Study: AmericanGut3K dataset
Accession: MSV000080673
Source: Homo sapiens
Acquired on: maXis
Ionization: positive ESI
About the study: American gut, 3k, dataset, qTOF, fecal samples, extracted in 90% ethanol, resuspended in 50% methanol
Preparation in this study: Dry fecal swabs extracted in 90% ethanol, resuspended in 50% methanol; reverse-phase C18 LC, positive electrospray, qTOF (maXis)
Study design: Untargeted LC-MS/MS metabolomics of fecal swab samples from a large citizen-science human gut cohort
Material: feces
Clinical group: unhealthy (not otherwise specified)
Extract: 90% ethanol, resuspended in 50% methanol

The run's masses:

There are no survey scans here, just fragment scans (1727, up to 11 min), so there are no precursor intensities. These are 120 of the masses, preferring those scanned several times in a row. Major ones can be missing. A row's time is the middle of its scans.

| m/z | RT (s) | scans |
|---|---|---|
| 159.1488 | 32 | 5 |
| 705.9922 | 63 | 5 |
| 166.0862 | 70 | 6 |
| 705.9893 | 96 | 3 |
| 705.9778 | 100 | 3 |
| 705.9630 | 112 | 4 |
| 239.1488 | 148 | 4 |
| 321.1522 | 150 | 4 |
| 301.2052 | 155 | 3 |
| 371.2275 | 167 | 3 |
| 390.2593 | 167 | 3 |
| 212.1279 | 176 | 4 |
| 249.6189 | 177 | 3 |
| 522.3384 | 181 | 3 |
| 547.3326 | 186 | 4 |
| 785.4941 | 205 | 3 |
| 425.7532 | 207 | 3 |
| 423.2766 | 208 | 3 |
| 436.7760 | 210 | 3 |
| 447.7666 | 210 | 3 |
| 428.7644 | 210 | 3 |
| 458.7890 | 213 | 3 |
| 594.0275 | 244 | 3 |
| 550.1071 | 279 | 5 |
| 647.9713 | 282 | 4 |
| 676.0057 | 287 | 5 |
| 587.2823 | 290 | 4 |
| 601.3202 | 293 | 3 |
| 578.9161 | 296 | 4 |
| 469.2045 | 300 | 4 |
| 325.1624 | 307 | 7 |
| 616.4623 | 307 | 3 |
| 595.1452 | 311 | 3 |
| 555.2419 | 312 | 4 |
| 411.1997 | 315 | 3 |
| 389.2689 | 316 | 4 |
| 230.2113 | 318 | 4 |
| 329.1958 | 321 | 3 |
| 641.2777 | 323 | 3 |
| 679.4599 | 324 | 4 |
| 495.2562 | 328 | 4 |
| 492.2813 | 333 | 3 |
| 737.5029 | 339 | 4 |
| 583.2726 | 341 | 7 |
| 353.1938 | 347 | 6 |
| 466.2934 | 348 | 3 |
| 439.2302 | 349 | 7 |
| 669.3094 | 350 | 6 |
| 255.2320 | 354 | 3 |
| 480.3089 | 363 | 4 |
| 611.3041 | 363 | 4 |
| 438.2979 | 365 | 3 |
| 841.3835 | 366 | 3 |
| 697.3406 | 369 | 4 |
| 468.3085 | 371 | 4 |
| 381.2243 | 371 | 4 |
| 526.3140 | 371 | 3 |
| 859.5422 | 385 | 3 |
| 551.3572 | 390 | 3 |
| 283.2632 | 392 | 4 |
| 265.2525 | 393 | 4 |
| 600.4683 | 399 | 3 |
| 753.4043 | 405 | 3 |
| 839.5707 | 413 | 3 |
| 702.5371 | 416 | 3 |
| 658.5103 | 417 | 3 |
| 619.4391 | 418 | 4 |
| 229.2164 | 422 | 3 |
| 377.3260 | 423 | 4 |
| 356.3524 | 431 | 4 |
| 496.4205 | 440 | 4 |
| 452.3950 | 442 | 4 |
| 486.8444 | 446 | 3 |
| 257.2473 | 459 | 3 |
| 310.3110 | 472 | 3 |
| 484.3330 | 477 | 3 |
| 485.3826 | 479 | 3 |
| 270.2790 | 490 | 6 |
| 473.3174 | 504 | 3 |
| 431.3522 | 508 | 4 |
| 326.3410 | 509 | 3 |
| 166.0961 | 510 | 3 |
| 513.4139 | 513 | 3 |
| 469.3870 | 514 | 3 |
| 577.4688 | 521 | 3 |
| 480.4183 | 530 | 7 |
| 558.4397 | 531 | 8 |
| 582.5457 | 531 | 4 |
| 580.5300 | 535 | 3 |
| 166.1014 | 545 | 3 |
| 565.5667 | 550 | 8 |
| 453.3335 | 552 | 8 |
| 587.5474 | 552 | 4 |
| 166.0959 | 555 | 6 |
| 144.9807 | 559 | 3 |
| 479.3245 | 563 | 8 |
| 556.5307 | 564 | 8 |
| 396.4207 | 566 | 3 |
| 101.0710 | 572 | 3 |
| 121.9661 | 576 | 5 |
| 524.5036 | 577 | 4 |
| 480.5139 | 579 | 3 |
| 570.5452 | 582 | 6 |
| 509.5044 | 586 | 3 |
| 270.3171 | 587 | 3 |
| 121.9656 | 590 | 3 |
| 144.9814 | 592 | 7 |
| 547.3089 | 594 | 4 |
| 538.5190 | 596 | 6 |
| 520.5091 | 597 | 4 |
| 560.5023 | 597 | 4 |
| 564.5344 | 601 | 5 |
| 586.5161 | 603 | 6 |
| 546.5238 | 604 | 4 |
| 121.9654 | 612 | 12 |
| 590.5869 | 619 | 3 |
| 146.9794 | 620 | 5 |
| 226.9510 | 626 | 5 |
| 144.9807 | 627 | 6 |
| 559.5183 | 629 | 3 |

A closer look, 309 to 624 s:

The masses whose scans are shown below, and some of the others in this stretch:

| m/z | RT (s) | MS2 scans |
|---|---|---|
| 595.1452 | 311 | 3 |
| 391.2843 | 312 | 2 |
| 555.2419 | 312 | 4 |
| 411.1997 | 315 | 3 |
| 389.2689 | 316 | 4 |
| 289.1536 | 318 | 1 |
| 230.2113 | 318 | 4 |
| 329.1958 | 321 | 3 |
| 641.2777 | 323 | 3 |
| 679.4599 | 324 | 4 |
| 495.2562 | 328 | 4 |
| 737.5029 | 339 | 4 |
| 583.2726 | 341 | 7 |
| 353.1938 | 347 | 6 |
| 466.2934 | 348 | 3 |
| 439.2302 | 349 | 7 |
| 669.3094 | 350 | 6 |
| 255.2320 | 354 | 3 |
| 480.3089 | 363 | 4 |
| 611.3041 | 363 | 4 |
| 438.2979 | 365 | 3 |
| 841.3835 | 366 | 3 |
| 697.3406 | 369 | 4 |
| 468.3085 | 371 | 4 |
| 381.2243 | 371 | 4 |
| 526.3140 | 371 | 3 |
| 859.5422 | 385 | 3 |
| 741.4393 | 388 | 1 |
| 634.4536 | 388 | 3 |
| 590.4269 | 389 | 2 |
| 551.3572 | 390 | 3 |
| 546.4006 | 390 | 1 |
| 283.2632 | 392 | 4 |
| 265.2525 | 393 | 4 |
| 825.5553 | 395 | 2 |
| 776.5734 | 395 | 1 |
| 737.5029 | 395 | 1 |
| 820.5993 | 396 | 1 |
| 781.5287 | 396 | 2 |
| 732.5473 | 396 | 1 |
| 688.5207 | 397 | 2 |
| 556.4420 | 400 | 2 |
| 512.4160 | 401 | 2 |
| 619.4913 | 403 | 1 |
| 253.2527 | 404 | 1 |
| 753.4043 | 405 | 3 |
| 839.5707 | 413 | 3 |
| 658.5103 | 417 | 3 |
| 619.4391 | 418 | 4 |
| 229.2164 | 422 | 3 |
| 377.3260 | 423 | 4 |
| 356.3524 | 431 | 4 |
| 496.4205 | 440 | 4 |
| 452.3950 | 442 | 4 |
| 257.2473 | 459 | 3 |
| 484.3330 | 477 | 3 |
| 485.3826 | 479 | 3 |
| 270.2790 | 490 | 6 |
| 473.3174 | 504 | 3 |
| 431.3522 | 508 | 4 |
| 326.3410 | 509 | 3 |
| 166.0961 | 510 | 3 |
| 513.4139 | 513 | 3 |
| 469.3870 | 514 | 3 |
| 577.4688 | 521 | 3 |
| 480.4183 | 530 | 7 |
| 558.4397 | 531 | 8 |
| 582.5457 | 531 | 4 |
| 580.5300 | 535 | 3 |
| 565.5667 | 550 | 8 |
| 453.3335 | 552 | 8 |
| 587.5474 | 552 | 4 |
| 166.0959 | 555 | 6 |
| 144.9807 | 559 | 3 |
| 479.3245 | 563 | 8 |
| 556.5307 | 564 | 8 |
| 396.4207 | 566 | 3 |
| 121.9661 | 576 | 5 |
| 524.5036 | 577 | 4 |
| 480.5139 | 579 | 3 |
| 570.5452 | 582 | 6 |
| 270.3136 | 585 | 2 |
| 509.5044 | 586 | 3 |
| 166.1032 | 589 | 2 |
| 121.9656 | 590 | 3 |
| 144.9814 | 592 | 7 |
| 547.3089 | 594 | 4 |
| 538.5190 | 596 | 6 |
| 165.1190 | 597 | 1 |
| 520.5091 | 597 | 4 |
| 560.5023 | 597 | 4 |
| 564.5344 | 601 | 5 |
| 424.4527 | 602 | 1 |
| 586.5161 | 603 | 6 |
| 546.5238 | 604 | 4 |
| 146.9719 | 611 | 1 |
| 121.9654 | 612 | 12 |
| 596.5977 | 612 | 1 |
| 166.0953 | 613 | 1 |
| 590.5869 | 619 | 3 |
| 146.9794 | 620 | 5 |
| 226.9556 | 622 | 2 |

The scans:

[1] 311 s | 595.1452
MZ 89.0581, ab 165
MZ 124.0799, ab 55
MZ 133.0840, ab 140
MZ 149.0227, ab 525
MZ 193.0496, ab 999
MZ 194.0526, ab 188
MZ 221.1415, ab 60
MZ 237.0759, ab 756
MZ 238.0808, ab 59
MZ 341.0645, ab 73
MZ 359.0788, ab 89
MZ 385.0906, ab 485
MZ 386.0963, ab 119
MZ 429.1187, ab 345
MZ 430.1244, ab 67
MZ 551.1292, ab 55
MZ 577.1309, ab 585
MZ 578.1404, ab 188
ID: [M+H]+ of C30H26O13; best candidate, uncertain: O=C(O)c1ccc(C(=O)OCCOC(=O)c2ccc(C(=O)OCCOC(=O)c3ccc(C(=O)OCCO)cc3)cc2)cc1. Estimated probability 0.59.
Possible structures for C30H26O13 [M+H]+ (probability):
- O=C(O)c1ccc(C(=O)OCCOC(=O)c2ccc(C(=O)OCCOC(=O)c3ccc(C(=O)OCCO)cc3)cc2)cc1 (59%)
- not listed (41%)

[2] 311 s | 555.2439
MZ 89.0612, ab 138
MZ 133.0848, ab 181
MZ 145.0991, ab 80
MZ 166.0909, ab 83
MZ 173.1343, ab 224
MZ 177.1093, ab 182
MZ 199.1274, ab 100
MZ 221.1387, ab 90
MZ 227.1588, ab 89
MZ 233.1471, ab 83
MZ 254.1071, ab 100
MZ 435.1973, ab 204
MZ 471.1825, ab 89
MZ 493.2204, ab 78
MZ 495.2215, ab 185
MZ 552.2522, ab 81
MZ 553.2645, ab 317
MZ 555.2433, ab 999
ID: Ion formula probably C25H40NaO12+. This scan alone may not settle the call.

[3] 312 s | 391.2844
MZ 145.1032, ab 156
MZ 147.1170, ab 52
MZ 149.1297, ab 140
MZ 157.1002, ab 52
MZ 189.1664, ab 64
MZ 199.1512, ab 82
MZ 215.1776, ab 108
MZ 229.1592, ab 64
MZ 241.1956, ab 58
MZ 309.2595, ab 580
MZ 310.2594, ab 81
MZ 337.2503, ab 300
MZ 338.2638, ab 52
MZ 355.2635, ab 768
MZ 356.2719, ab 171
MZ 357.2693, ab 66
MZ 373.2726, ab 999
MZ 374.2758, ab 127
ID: [M+H]+ of C24H38O4; best candidate, uncertain: 12-Ketolithocholic acid, CC(CCC(=O)O)C1CCC2C3CCC4CC(O)CCC4(C)C3CC(=O)C12C. Estimated probability 0.58. Class: Steroids and steroid derivatives.
Possible structures for C24H38O4 [M+H]+ (probability):
- 12-Ketolithocholic acid, CC(CCC(=O)O)C1CCC2C3CCC4CC(O)CCC4(C)C3CC(=O)C12C (58%)
- CC(CCC(=O)O)C1CCC2C3CCC4CCCCC4(C)C3C(=O)C(O)C12C (7%)
- 3beta-Hydroxy-11-oxo-5beta-cholan-24-oic Acid, CC(CCC(=O)O)C1CCC2C3CCC4CC(O)CCC4(C)C3C(=O)CC12C (4%)
- 3a,7k-chenodeoxy-cholic-acid, CC(CCC(=O)O)C1CCC2C3C(=O)CC4CC(O)CCC4(C)C3CCC12C (4%)
- 7beta-Hydroxy-12-oxo-5beta-cholan-24-oic Acid, CC(CCC(=O)O)C1CCC2C3C(O)CC4CCCCC4(C)C3CC(=O)C12C (4%)
- not listed (23%)

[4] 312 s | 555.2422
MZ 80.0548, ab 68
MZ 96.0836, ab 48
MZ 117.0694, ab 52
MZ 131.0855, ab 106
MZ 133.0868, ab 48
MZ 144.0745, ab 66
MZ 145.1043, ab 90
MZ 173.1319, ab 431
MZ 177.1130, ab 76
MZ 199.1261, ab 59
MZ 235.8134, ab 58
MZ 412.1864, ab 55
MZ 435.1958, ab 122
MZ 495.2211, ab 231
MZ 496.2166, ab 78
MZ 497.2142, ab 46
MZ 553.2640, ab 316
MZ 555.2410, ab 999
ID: Ion formula probably C25H40NaO12+. This scan alone may not settle the call. Estimated probability 0.79.

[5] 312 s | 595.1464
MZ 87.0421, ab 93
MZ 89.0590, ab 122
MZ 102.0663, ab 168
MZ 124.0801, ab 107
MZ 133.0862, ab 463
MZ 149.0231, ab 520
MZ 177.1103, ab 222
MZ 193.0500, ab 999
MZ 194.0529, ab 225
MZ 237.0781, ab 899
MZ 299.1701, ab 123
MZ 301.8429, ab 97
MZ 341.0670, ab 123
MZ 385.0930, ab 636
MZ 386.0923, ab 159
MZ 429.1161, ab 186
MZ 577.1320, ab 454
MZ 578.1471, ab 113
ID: Tentatively O=C(O)c1ccc(C(=O)OCCOC(=O)c2ccc(C(=O)OCCOC(=O)c3ccc(C(=O)OCCO)cc3)cc2)cc1 or a related isomer (C30H26O13, [M+H]+). Estimated probability 0.51. Class: Carboxylic acids and derivatives.
Possible structures for C30H26O13 [M+H]+ (probability):
- O=C(O)c1ccc(C(=O)OCCOC(=O)c2ccc(C(=O)OCCOC(=O)c3ccc(C(=O)OCCO)cc3)cc2)cc1 (33%)
- not listed (67%)

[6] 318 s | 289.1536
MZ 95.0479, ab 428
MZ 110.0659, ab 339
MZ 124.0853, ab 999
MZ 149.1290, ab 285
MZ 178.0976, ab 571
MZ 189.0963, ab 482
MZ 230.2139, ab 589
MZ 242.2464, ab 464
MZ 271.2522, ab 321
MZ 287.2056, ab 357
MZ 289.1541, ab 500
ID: Ion formula probably C12H27NaO4P+. This ion alone may not settle the call.

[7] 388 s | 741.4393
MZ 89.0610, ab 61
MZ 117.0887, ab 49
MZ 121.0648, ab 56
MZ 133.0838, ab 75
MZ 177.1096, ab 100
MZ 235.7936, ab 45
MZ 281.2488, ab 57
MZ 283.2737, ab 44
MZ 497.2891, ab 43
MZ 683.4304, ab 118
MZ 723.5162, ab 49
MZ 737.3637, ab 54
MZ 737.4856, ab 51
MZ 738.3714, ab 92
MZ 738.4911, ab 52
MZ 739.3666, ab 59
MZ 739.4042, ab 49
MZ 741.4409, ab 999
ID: Ion formula probably C37H66NaO13+. This ion alone may not settle the call.

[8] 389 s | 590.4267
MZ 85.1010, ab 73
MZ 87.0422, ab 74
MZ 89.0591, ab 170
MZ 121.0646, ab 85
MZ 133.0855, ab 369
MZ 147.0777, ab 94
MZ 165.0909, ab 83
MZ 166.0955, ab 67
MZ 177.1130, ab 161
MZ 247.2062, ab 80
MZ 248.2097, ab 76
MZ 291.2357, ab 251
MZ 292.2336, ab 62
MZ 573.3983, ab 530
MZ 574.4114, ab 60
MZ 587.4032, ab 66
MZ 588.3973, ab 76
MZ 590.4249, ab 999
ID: Ion C31H60NO9+, likely [M+NH4]+ of C31H56O9; structure open. Estimated probability 0.75.
Possible structures for C31H56O9 [M+NH4]+ (probability):
- CCCCCCC(C)(C)c1ccc(OCCOCCOCCOCCOCCOCCOCCOCCO)cc1 (19%)
- CCCCCCCCCc1ccc(OCCOCCOCCOCCOCCOCCOCCOCCO)cc1 (18%)
- not listed (63%)

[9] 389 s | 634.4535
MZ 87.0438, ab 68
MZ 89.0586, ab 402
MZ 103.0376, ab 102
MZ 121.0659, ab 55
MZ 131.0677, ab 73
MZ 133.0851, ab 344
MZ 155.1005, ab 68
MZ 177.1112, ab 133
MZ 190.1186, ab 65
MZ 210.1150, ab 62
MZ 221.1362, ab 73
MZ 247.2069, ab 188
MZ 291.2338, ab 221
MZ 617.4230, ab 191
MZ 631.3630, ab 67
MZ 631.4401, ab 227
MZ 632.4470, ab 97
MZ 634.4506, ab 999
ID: Composition C33H64NO10+; not identified further. This scan alone may not settle the call.

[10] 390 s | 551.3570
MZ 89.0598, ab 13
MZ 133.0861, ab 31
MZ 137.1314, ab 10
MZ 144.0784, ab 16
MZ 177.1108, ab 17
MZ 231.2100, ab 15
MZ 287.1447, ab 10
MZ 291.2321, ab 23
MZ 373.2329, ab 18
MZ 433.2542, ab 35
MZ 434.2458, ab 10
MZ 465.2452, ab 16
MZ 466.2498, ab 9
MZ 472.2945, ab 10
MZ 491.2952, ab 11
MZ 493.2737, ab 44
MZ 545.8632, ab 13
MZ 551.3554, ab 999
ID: Ion formula probably C29H52NaO8+. This ion alone may not settle the call. Estimated probability 0.53.

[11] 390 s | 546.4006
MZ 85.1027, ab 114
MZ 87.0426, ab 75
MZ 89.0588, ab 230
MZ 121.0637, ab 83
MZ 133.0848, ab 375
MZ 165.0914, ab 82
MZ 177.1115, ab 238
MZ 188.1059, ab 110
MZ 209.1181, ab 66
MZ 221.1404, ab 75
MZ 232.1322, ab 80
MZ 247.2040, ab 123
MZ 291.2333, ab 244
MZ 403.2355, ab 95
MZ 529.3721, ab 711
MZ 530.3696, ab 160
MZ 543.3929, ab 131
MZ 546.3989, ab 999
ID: Ion formula probably C29H56NO8+. Estimated probability 0.83. Class: Phenol ethers.

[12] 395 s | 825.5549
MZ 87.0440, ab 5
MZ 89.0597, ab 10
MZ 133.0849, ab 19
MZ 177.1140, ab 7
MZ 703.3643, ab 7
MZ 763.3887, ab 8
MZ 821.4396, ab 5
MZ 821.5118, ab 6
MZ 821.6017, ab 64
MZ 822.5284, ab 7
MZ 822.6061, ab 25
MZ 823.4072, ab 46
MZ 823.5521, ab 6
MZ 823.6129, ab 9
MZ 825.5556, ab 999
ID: Ion formula probably C40H82NaO15+. This ion alone may not settle the call.

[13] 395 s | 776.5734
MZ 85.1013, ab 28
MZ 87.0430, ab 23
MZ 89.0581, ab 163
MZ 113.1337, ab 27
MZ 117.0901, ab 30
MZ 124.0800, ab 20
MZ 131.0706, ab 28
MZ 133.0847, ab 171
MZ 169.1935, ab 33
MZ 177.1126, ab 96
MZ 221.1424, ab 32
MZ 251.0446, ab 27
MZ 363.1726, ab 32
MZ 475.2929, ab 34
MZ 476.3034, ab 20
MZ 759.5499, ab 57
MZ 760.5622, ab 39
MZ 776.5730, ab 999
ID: Ion formula probably C38H82NO14+. This scan alone may not settle the call.

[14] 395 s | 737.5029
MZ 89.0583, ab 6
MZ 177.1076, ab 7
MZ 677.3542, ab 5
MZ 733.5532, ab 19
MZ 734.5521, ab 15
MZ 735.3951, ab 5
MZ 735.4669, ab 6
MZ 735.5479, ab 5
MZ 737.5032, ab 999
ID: Ion formula probably C36H74NaO13+. This ion alone may not settle the call.

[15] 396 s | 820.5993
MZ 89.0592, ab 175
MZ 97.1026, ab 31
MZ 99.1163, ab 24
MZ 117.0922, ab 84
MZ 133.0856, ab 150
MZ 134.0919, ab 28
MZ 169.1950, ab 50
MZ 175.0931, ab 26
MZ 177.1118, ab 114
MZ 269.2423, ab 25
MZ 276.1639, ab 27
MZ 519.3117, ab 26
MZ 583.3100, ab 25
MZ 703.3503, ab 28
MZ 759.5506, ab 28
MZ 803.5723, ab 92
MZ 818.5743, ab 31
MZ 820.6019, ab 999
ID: Tentatively CCCCCCCCCCCCOCCOCCOCCOCCOCCOCCOCCOCCOCCOCCOCCOCCOCCOCCO or a related isomer (C40H82O15, [M+NH4]+). Estimated probability 0.51. Class: Organooxygen compounds. This scan alone may not settle the call.

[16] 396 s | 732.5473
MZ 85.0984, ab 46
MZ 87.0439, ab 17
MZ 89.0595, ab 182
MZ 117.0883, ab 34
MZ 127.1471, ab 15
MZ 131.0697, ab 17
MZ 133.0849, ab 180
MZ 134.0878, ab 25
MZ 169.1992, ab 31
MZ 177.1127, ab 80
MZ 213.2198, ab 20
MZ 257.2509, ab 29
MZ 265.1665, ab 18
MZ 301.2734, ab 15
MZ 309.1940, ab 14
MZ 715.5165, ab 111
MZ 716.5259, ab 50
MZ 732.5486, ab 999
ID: Tentatively CCCCCCCCCCCCOCCOCCOCCOCCOCCOCCOCCOCCOCCOCCOCCOCCO or a related isomer (C36H74O13, [M+NH4]+). Estimated probability 0.52. Class: Organooxygen compounds.
Possible structures for C36H74O13 [M+NH4]+ (probability):
- CCCCCCCCCCCCOCCOCCOCCOCCOCCOCCOCCOCCOCCOCCOCCOCCO (42%)
- not listed (58%)

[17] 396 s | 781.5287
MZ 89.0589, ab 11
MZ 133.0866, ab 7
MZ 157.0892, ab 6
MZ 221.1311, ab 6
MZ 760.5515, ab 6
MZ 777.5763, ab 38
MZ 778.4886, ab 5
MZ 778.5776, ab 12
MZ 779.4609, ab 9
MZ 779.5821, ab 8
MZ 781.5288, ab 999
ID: Ion formula probably C38H78NaO14+. This ion alone may not settle the call.

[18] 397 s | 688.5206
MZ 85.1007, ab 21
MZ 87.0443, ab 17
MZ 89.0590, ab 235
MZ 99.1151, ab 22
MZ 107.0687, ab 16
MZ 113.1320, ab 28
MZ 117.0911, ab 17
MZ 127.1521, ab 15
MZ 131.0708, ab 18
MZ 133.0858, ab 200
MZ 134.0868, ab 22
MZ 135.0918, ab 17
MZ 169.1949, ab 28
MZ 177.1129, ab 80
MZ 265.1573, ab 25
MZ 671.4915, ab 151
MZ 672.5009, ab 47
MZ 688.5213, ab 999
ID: Ion C34H74NO12+, likely [M+NH4]+ of C34H70O12; structure open. Estimated probability 0.85. Class: Organooxygen compounds.
Possible structures for C34H70O12 [M+NH4]+ (probability):
- CCCCCCCCCCCCOCCOCCOCCOCCOCCOCCOCCOCCOCCOCCOCCO (48%)
- not listed (52%)

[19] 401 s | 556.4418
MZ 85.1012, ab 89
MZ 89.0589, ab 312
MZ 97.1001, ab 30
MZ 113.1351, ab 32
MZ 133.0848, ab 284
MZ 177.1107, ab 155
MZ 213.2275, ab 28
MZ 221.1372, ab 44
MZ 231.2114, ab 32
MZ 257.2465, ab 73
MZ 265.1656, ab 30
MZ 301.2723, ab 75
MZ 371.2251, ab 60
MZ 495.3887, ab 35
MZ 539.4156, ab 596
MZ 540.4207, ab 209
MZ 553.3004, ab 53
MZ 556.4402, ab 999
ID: Tentatively Octaethylene glycol monododecyl ether, CCCCCCCCCCCCOCCOCCOCCOCCOCCOCCOCCOCCO or a related isomer (C28H58O9, [M+NH4]+). Estimated probability 0.62.

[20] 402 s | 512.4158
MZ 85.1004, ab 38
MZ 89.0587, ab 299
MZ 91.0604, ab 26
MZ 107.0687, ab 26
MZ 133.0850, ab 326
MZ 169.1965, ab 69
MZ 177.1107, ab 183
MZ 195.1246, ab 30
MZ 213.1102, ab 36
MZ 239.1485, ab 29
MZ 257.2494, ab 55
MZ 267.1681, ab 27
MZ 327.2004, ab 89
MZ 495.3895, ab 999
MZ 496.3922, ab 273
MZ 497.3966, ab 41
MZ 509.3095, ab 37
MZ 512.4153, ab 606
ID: Tentatively Dodecylheptaglycol, CCCCCCCCCCCCOCCOCCOCCOCCOCCOCCOCCO or a related isomer (C26H54O8, [M+NH4]+). Estimated probability 0.67. Class: Organooxygen compounds.

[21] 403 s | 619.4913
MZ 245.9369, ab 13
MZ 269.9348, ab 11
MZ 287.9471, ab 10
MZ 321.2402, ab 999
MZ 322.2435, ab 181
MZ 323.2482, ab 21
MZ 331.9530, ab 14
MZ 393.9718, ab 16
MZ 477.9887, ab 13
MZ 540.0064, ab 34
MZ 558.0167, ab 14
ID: Ion formula probably C36H68NaO6+. Estimated probability 0.82.

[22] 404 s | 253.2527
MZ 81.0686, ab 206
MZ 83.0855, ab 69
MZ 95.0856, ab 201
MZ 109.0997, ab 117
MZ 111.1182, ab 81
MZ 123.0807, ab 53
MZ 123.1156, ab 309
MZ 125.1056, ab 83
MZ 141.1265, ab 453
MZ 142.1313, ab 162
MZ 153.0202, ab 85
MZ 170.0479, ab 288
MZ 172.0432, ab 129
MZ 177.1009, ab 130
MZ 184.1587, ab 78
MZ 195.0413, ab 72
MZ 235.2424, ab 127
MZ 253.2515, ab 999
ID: Composition C17H33O+; not identified further.

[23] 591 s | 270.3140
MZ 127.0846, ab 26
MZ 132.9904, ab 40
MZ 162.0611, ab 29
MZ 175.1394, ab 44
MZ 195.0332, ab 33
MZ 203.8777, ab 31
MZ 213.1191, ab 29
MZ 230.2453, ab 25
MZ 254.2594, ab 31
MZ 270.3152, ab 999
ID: Ion formula probably C18H40N+. This scan alone may not settle the call.

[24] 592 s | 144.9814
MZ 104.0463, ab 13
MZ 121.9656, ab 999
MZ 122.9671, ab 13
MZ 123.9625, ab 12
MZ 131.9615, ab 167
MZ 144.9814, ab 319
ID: Reads as inorganic or metal-containing ion. Estimated probability 0.80.

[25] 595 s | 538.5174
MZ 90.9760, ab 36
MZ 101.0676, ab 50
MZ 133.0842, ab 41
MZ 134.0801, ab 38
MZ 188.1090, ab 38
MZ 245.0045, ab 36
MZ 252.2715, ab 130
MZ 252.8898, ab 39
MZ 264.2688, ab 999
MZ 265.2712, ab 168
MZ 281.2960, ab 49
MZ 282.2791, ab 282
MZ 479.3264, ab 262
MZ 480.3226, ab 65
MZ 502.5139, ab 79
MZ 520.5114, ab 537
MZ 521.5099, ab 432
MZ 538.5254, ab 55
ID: Level 3: Cer 18:1;O2/16:0 | C34H67NO3 | [M+H]+.

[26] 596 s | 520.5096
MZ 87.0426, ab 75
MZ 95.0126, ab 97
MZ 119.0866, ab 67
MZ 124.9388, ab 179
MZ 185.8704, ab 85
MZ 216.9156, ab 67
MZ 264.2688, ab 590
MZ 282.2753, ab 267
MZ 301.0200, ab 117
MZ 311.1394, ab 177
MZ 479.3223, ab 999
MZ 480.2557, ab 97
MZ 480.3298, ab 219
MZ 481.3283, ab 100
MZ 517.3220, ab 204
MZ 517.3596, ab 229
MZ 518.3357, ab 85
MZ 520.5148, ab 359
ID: Appears at about the same time as scan 25, and together they fit one molecule, C34H67NO3, as [M+H]+ there and [M+H-H2O]+ here. The ion is then C34H66NO2+.

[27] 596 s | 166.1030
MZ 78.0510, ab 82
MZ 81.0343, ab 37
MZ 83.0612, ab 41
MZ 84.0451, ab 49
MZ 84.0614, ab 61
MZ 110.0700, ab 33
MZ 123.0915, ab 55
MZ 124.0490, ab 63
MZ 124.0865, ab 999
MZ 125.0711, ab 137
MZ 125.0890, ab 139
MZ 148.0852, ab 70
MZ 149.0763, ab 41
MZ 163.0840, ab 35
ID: Unknown.

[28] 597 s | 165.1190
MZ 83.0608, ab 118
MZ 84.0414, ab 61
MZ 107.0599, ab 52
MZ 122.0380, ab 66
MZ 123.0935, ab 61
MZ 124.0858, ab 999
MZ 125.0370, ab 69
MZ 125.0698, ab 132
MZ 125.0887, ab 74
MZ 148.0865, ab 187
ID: No confident match or formula.

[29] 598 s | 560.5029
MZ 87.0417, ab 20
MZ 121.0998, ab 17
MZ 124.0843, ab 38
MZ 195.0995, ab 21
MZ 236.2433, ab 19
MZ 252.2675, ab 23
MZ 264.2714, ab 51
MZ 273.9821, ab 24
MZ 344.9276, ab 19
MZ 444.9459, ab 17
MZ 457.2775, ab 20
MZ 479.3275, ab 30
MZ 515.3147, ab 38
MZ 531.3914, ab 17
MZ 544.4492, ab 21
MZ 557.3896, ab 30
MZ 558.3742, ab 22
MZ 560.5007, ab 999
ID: Appears at about the same time as scan 25, and the two masses fit one molecule, C34H67NO3, as [M+H]+ there and [M+Na]+ here. Without that clue: Ion formula probably C36H66NO3+. This scan alone may not settle the call.

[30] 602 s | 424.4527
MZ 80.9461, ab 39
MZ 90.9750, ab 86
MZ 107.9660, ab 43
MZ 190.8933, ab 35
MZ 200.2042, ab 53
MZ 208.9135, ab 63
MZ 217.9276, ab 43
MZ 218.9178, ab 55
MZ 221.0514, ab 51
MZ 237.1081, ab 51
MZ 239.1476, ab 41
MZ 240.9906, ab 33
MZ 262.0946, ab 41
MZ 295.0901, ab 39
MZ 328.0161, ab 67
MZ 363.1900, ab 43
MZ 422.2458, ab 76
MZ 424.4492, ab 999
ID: Ion formula probably C28H58NO+. This scan alone may not settle the call.

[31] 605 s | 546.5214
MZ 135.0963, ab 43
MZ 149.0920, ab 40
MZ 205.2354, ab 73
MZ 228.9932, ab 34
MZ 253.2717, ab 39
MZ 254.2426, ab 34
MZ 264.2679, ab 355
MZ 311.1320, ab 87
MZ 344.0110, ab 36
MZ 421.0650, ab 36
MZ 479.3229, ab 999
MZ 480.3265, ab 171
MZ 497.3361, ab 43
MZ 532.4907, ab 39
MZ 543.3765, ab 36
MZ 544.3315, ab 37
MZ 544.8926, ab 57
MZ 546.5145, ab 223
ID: Composition C36H68NO2+; not identified further. This scan alone may not settle the call. Much of the strong signal is not assigned to this ion.

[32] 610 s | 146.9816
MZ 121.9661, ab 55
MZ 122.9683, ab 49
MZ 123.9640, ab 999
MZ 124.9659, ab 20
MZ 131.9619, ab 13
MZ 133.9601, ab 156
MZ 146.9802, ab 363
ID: Reads as inorganic or metal-containing ion. Estimated probability 0.80.

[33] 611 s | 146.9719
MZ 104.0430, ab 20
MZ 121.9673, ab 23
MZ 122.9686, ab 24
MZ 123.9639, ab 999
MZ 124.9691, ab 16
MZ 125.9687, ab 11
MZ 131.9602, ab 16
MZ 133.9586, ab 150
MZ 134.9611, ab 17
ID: Reads as inorganic or metal-containing ion. Estimated probability 0.80.

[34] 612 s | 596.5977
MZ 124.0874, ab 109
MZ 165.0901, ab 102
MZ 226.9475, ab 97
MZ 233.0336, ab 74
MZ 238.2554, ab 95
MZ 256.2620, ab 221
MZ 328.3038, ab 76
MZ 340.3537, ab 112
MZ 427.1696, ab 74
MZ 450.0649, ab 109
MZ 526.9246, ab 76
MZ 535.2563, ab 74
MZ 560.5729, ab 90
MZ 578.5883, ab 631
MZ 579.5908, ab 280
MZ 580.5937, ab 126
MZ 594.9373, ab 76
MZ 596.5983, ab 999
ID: A weak lead: Cer 38:0;O2, C38H77NO3, [M+H]+.

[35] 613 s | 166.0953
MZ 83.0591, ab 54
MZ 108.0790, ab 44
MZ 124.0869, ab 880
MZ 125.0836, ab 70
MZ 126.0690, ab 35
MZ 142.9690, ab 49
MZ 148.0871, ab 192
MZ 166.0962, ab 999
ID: Ion C8H12N3O+, likely [M+H]+ of C8H11N3O; structure open. Estimated probability 0.87.
Possible structures for C8H11N3O [M+H]+ (probability):
- CC(=O)Nc1ccc(C)c(N)n1 (in silico) (8%)
- CC(=O)Nc1cc(C)cc(N)n1 (in silico) (4%)
- CC(=O)Nc1nc(N)ccc1C (in silico) (3%)
- not listed (85%)

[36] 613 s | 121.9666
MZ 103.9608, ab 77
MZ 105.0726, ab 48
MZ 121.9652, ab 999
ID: Reads as inorganic or metal-containing ion. This scan alone may not settle the call. Estimated probability 0.59.

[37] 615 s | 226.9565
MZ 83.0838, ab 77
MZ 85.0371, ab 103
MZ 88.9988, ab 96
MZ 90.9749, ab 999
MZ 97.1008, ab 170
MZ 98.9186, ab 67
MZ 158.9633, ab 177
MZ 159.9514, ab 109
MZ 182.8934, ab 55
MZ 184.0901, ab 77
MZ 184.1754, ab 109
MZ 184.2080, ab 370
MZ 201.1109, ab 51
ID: Reads as inorganic or metal-containing ion. This scan alone may not settle the call. Estimated probability 0.77.

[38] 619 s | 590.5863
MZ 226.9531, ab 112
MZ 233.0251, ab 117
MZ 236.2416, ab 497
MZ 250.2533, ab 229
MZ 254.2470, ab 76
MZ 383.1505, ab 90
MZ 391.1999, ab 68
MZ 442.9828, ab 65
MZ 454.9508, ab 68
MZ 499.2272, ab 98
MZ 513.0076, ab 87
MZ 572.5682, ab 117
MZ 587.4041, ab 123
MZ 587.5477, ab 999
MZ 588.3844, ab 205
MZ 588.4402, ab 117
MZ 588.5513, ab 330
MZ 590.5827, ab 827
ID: Ion formula probably C39H76NO2+. Much of the strong signal is not assigned to this ion.

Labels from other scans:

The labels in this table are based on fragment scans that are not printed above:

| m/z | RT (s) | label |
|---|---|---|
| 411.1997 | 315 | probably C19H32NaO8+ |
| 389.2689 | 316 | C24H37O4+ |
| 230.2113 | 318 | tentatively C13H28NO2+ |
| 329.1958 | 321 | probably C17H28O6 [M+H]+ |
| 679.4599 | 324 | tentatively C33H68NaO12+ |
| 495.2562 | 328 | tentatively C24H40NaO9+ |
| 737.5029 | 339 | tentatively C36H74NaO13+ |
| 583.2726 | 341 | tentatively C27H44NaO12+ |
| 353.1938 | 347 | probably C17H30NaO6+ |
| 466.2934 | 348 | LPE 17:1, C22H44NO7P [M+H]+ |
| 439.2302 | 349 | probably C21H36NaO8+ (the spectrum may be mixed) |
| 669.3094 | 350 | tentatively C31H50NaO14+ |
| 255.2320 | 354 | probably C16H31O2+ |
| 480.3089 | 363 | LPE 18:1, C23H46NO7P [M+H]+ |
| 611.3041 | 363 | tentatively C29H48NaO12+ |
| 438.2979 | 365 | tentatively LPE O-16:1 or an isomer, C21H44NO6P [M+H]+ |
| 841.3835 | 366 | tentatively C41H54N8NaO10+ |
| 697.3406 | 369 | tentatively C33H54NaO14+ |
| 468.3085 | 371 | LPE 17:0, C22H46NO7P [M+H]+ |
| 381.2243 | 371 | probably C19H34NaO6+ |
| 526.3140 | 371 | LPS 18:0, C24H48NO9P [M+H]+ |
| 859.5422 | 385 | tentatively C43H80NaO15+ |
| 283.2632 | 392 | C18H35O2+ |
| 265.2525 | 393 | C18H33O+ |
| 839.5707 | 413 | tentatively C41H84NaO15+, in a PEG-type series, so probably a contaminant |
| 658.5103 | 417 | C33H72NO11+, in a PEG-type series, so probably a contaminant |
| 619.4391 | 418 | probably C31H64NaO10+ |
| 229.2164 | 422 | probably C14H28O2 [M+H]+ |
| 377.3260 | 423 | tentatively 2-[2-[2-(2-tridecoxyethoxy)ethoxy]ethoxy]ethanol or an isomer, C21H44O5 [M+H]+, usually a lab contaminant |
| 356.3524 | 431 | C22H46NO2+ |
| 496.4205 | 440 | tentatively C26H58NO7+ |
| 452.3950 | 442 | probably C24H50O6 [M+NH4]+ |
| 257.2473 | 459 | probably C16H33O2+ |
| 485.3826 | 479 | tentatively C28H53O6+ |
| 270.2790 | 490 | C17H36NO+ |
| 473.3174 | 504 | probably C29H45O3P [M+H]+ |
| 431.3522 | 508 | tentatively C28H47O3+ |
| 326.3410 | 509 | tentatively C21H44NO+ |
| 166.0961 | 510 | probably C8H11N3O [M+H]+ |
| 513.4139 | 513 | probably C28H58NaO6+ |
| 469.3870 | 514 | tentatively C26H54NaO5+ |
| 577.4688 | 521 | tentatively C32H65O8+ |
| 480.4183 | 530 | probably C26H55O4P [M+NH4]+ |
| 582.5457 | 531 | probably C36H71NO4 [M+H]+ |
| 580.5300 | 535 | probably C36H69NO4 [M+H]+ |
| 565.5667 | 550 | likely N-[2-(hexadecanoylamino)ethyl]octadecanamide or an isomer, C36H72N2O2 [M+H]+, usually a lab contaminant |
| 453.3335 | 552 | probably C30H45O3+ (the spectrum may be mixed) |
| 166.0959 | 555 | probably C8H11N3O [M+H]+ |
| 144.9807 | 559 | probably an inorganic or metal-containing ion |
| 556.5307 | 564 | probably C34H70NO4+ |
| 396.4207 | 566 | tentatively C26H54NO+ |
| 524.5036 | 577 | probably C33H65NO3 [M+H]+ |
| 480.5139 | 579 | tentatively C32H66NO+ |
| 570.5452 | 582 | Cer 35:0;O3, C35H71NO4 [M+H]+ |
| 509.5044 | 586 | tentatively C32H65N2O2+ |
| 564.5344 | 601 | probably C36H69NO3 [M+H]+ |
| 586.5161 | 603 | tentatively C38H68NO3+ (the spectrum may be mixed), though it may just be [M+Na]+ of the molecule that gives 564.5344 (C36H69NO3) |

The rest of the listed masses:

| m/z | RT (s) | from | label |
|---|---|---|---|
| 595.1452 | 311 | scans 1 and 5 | tentatively O=C(O)c1ccc(C(=O)OCCOC(=O)c2ccc(C(=O)OCCOC(=O)c3ccc(C(=O)OCCO)cc3)cc2)cc1, C30H26O13 [M+H]+, usually a lab contaminant |
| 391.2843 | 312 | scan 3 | tentatively 12-Ketolithocholic acid, C24H38O4 [M+H]+ |
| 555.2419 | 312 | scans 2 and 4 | tentatively C25H40NaO12+ |
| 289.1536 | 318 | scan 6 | tentatively C12H27NaO4P+ |
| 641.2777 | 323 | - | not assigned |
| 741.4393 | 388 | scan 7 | tentatively C37H66NaO13+ |
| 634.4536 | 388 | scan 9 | probably C33H64NO10+, in a PEG-type series, so probably a contaminant |
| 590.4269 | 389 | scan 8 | probably C31H56O9 [M+NH4]+, in a PEG-type series, so probably a contaminant |
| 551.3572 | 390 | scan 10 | tentatively C29H52NaO8+ |
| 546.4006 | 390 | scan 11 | tentatively C29H56NO8+, in a PEG-type series, so probably a contaminant |
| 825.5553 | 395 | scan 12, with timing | probably [M+Na]+ of the molecule that gives 820.5993 (C40H82O15), usually a lab contaminant |
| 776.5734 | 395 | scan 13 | tentatively C38H82NO14+, in a PEG-type series, so probably a contaminant |
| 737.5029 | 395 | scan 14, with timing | probably [M+Na]+ of the molecule that gives 732.5473 (C36H74O13), usually a lab contaminant |
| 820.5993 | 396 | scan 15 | tentatively CCCCCCCCCCCCOCCOCCOCCOCCOCCOCCOCCOCCOCCOCCOCCOCCOCCOCCO or an isomer, C40H82O15 [M+NH4]+, usually a lab contaminant |
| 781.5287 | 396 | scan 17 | tentatively C38H78NaO14+ |
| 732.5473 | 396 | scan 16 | tentatively CCCCCCCCCCCCOCCOCCOCCOCCOCCOCCOCCOCCOCCOCCOCCOCCO or an isomer, C36H74O13 [M+NH4]+, usually a lab contaminant |
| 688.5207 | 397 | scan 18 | probably C34H70O12 [M+NH4]+, in a PEG-type series, so probably a contaminant |
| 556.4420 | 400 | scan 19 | tentatively Octaethylene glycol monododecyl ether or an isomer, C28H58O9 [M+NH4]+, usually a lab contaminant |
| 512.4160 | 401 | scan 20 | tentatively Dodecylheptaglycol or an isomer, C26H54O8 [M+NH4]+, usually a lab contaminant |
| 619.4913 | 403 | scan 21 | tentatively C36H68NaO6+ |
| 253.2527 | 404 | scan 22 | probably C17H33O+ |
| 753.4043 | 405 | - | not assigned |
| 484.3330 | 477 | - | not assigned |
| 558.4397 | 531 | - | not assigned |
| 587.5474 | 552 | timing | probably [M+Na]+ of the molecule that gives 565.5667 (likely N-[2-(hexadecanoylamino)ethyl]octadecanamide or an isomer), usually a lab contaminant |
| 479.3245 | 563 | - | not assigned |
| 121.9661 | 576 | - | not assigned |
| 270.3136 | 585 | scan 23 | tentatively C18H40N+ |
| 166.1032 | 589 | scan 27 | not assigned |
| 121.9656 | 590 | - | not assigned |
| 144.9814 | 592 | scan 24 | probably an inorganic or metal-containing ion |
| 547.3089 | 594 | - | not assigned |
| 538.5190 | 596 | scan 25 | Cer 18:1;O2/16:0, C34H67NO3 [M+H]+ |
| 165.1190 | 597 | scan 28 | not assigned |
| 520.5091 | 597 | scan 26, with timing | probably [M+H-H2O]+ of the molecule that gives 538.5190 (Cer 18:1;O2/16:0) |
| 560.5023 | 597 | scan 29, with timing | tentatively C36H66NO3+, though it may just be [M+Na]+ of the molecule that gives 538.5190 (Cer 18:1;O2/16:0) |
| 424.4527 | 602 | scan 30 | tentatively C28H58NO+ |
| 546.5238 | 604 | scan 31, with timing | probably [M+H-H2O]+ of the molecule that gives 564.5344 (C36H69NO3) |
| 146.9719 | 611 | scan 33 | probably an inorganic or metal-containing ion |
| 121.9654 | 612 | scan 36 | probably an inorganic or metal-containing ion |
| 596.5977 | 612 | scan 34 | tentatively Cer 38:0;O2, C38H77NO3 [M+H]+ |
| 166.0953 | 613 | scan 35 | probably C8H11N3O [M+H]+ |
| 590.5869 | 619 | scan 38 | tentatively C39H76NO2+ (the spectrum may be mixed) |
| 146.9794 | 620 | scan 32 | probably an inorganic or metal-containing ion |
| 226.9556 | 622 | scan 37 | probably an inorganic or metal-containing ion |

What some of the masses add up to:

- At 396 s, 2 masses probably come from one molecule, tentatively CCCCCCCCCCCCOCCOCCOCCOCCOCCOCCOCCOCCOCCOCCOCCOCCOCCOCCO or an isomer (C40H82O15), usually a lab contaminant: 820.5993 [M+NH4]+ and 825.5553 [M+Na]+.
- At 396 s, 2 masses probably come from one molecule, tentatively CCCCCCCCCCCCOCCOCCOCCOCCOCCOCCOCCOCCOCCOCCOCCOCCO or an isomer (C36H74O13), usually a lab contaminant: 732.5473 [M+NH4]+ and 737.5029 [M+Na]+.
- At 550 s, 2 masses probably come from one molecule, likely N-[2-(hexadecanoylamino)ethyl]octadecanamide or an isomer (C36H72N2O2), usually a lab contaminant: 565.5667 [M+H]+ and 587.5474 [M+Na]+.
- At 596 s, 2 masses probably come from one molecule, Cer 18:1;O2/16:0 (C34H67NO3): 538.5190 [M+H]+ and 520.5091 [M+H-H2O]+.
- At 601 s, 2 masses probably come from one molecule, C36H69NO3: 564.5344 [M+H]+ and 546.5238 [M+H-H2O]+.